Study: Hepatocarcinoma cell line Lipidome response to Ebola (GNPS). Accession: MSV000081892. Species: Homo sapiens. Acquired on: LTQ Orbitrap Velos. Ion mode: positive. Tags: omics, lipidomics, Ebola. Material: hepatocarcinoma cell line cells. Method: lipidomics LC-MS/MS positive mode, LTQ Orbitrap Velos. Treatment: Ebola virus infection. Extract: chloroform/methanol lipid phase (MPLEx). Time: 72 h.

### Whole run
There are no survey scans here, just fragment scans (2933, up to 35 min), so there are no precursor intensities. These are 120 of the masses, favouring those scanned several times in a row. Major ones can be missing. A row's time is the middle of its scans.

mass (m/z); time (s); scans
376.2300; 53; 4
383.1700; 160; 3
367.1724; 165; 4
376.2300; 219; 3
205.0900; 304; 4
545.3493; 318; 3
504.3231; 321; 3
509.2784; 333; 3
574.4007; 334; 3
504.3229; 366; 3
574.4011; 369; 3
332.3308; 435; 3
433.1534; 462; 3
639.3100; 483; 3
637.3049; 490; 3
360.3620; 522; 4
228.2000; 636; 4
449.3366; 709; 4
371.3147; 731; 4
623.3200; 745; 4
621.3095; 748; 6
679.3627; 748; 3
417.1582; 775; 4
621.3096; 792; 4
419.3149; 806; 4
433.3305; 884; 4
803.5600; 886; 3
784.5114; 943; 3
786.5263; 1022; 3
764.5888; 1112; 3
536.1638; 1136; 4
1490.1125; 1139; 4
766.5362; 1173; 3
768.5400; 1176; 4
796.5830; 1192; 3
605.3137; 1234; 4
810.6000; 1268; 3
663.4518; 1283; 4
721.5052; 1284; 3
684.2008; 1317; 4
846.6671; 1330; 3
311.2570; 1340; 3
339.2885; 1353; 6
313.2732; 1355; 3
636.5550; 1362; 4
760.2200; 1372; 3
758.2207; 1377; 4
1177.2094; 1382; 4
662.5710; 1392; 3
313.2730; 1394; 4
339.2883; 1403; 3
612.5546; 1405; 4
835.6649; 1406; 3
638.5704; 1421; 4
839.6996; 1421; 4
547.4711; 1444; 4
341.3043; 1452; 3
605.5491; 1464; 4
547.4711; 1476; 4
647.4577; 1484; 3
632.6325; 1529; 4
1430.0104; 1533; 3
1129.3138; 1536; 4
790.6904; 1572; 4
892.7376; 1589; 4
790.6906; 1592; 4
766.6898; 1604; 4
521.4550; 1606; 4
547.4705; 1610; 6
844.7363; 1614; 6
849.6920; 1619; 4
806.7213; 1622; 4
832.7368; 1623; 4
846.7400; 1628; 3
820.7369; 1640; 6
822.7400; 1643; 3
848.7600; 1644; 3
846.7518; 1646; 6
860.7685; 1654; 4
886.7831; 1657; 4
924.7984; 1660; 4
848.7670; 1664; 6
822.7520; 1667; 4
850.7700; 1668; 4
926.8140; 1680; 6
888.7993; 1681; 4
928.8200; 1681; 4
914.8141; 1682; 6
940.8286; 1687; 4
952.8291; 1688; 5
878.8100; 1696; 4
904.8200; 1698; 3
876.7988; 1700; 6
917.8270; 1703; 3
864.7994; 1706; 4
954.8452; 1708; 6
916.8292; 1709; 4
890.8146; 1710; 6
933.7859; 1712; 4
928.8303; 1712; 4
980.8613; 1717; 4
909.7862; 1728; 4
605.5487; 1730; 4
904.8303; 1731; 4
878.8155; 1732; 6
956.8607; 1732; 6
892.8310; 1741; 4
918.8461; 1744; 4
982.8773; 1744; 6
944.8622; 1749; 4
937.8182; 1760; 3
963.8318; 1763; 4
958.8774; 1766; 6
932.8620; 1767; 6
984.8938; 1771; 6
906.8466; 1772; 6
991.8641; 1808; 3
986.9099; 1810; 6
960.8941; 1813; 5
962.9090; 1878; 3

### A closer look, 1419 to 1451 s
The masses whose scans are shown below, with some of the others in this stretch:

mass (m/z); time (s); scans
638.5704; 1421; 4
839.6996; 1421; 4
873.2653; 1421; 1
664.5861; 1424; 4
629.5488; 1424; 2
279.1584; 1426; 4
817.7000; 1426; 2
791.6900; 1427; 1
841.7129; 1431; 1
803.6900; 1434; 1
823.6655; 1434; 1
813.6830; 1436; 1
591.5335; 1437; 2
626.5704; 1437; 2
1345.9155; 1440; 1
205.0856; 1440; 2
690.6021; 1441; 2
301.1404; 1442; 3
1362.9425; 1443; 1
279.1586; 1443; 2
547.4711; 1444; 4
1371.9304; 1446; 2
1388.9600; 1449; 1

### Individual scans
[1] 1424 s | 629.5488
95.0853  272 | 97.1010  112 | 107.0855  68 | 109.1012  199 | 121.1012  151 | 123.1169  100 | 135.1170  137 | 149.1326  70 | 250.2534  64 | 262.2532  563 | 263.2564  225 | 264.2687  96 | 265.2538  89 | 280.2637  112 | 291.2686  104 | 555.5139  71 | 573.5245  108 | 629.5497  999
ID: Tentative composition C41H73O4+.
Assigned peaks:
- 95.0853 C7H11+
- 97.1010 C7H13+
- 107.0855 C8H11+
- 109.1012 C8H13+
- 121.1012 C9H13+
- 123.1169 C9H15+
- 135.1170 C10H15+
- 149.1326 C11H17+
- 291.2686 C20H35O+
- 555.5139 C38H67O2+ loss of C3H6O2
- 573.5245 C38H69O3+ loss of C3H4O
- 629.5497 C41H73O4+ (precursor)

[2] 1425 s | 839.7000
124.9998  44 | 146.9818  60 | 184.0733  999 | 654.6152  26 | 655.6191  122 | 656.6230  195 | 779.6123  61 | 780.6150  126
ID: C49H96N2O6P+; most likely C49H95N2O6P as [M+H]+. No structure assigned.
Assigned peaks:
- 124.9998 C2H6O4P+
- 184.0733 C5H15NO4P+
- 655.6191 C48H79+

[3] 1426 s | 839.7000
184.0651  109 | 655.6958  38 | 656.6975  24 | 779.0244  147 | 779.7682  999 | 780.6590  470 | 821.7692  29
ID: Tentative composition C49H96N2O6P+. This scan alone may not settle the call. Some main peaks are unassigned, so the spectrum may be mixed.

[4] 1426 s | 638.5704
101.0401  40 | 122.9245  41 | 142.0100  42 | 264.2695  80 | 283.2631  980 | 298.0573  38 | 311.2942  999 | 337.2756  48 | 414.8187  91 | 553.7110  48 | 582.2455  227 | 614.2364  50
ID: Tentative composition C39H76NO5+.
Assigned peaks:
- 264.2695 C18H34N+
- 283.2631 C18H35O2+
- 311.2942 C20H39O2+

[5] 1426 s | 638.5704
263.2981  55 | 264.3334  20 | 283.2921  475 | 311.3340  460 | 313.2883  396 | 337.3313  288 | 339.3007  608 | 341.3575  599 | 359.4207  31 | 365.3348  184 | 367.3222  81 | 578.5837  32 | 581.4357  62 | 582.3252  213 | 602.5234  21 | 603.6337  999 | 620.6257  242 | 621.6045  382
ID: Tentative composition C39H76NO5+. Some main peaks are unassigned, so the spectrum may be mixed.

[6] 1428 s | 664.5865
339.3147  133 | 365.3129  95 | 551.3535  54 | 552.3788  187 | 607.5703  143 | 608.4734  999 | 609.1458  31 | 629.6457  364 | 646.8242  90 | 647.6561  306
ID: Tentative composition C41H78NO5+. This scan alone may not settle the call. Some main peaks are unassigned, so the spectrum may be mixed.

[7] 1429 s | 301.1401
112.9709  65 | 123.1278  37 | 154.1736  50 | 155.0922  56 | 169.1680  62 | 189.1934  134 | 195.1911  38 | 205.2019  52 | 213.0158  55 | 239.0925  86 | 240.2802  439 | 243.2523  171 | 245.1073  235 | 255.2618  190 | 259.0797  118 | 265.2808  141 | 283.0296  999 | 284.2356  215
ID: Tentative composition C16H22NaO4+. This scan alone may not settle the call. Some main peaks are unassigned, so the spectrum may be mixed.

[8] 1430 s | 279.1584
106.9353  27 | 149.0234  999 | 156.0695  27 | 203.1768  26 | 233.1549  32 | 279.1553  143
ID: C16H23O4+; most likely C16H22O4 as [M+H]+. No structure assigned. Class: Benzene and substituted derivatives.
Ranked candidates for C16H22O4 [M+H]+:
- Dibutyl phthalate, CCCCOC(=O)c1ccccc1C(=O)OCCCC, p=0.27
- Diisobutyl phthalate, CC(C)COC(=O)c1ccccc1C(=O)OCC(C)C, p=0.09
- Octyl hydrogen phthalate, CCCCCCCCOC(=O)c1ccccc1C(=O)O, p=0.07
- other, p=0.57
Assigned peaks:
- 149.0234 C8H5O3+

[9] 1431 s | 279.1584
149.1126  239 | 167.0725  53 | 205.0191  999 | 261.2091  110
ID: The ion is C16H23O4+. This scan alone may not settle the call. Some main peaks are unassigned, so the spectrum may be mixed.

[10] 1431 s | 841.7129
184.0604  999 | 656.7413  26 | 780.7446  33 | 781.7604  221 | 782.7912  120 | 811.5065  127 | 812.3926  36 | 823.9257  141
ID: Tentative composition C49H98N2O6P+. This scan alone may not settle the call.

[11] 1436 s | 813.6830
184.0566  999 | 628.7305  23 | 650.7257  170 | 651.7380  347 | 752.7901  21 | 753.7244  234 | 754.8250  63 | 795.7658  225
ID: Tentative composition C47H94N2O6P+. This scan alone may not settle the call. Some main peaks are unassigned, so the spectrum may be mixed.

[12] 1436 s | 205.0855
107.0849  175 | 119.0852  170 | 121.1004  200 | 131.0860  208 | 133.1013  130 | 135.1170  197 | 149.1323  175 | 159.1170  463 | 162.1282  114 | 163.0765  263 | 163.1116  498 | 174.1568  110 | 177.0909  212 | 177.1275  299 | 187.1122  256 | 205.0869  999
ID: Tentative composition C12H13O3+. This scan alone may not settle the call.

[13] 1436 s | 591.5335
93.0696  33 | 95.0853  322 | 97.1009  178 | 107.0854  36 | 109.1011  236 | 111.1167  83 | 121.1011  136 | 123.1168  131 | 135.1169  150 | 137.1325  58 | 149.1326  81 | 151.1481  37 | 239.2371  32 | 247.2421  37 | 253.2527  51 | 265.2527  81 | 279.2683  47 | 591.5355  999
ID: The ion is C38H71O4+. Class: Glycerolipids.
Assigned peaks:
- 93.0696 C7H9+
- 95.0853 C7H11+
- 97.1009 C7H13+
- 107.0854 C8H11+
- 109.1011 C8H13+
- 111.1167 C8H15+
- 121.1011 C9H13+
- 123.1168 C9H15+
- 135.1169 C10H15+
- 137.1325 C10H17+
- 149.1326 C11H17+
- 151.1481 C11H19+
- 239.2371 C16H31O+
- 247.2421 C18H31+
- 253.2527 C17H33O+
- 265.2527 C18H33O+
- 279.2683 C19H35O+
- 591.5355 C38H71O4+ (precursor)

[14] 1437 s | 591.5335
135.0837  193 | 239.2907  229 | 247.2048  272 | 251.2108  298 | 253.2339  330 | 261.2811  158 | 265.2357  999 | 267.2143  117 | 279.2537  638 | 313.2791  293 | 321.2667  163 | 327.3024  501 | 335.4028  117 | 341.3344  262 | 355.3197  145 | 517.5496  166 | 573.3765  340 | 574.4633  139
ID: Tentative composition C38H71O4+. Some main peaks are unassigned, so the spectrum may be mixed.

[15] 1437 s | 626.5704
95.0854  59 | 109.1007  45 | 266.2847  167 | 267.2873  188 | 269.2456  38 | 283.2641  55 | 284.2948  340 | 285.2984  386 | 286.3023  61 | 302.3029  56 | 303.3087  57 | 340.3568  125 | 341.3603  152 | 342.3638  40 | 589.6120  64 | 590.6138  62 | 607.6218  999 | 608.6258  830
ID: Tentative composition C38H76NO5+. Some main peaks are unassigned, so the spectrum may be mixed.

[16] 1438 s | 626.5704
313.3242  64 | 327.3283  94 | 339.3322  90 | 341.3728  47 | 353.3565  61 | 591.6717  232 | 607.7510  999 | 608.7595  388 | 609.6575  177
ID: Likely inorganic or metal-containing ion.

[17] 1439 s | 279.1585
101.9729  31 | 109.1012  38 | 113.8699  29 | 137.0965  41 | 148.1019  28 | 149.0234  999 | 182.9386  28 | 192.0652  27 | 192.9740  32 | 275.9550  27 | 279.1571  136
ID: Tentatively Dibutyl phthalate, CCCCOC(=O)c1ccccc1C(=O)OCCCC or a related isomer (C16H22O4, [M+H]+). Class: Benzene and substituted derivatives.
Assigned peaks:
- 137.0965 C9H13O+
- 149.0234 C8H5O3+
- 279.1571 C16H23O4+ (precursor)

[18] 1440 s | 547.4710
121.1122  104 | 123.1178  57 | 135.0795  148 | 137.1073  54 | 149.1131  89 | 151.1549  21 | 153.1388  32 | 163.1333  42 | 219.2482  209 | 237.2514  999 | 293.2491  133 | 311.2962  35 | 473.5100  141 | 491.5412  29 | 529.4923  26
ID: Tentative composition C35H63O4+. This scan alone may not settle the call. Some main peaks are unassigned, so the spectrum may be mixed.

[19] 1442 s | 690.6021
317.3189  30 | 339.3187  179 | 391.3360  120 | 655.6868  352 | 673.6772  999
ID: Tentative composition C43H80NO5+. Some main peaks are unassigned, so the spectrum may be mixed.

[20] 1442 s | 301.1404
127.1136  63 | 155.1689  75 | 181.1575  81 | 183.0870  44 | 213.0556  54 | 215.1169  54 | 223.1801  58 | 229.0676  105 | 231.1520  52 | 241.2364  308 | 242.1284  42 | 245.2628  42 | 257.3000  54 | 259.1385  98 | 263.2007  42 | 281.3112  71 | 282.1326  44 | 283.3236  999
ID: Tentative composition C16H22NaO4+. This scan alone may not settle the call. Some main peaks are unassigned, so the spectrum may be mixed.

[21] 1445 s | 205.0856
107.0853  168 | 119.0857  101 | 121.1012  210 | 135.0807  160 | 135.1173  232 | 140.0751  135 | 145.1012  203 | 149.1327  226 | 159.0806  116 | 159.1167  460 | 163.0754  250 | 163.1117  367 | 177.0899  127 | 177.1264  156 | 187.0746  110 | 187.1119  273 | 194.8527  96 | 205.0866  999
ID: The ion is C12H13O3+. This scan alone may not settle the call.

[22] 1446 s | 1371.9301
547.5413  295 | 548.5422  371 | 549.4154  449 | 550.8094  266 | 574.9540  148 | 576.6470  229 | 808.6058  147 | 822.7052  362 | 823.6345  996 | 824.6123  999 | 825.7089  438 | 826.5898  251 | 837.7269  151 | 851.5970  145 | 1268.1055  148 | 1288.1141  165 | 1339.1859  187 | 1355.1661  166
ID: Tentative composition C75H137O17P2+. Another ion of the same compound would help confirm this. Some main peaks are unassigned, so the spectrum may be mixed.

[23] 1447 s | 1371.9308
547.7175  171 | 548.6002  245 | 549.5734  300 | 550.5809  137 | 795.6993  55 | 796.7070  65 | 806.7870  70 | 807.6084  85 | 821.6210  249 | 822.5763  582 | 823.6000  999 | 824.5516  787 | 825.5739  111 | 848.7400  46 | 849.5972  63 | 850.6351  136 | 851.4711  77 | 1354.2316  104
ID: Tentative composition C75H137O17P2+. Another ion of the same compound would help confirm this. Some main peaks are unassigned, so the spectrum may be mixed.

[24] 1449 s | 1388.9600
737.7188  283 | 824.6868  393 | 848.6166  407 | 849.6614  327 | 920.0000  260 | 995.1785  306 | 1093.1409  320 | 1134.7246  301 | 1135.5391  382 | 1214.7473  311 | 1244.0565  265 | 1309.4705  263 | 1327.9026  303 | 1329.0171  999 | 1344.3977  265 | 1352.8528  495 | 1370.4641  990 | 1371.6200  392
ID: Tentative composition C75H140NO17P2+. Another ion of the same compound would help confirm this. Some main peaks are unassigned, so the spectrum may be mixed.

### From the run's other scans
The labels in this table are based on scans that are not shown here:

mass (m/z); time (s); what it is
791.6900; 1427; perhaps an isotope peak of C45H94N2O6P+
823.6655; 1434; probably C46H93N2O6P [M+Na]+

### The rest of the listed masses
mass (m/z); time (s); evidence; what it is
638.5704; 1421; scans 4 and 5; tentatively C39H76NO5+
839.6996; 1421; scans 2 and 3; probably C49H95N2O6P [M+H]+
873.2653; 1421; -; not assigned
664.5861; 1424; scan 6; tentatively C41H78NO5+ (the spectrum may be mixed)
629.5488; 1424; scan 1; tentatively C41H73O4+
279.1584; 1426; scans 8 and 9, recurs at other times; probably C16H22O4 [M+H]+ (perhaps background, or a peak's tail)
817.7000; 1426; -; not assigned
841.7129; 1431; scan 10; tentatively C49H98N2O6P+
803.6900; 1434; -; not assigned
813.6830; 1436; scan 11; tentatively C47H94N2O6P+ (the spectrum may be mixed)
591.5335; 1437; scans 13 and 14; C38H71O4+
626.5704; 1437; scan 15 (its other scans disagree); tentatively C38H76NO5+ (the spectrum may be mixed)
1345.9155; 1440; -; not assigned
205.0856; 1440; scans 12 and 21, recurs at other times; tentatively C12H13O3+ (perhaps background, or a peak's tail)
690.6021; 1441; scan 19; tentatively C43H80NO5+ (the spectrum may be mixed)
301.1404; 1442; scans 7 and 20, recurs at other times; tentatively C16H22NaO4+ (the spectrum may be mixed) (perhaps background, or a peak's tail)
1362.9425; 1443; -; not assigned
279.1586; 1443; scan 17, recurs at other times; tentatively Dibutyl phthalate or an isomer, C16H22O4 [M+H]+, usually a lab contaminant (perhaps background, or a peak's tail)
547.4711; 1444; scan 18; tentatively C35H63O4+ (the spectrum may be mixed)
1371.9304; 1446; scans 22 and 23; tentatively C75H137O17P2+ (the spectrum may be mixed)
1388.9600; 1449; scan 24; tentatively C75H140NO17P2+ (the spectrum may be mixed)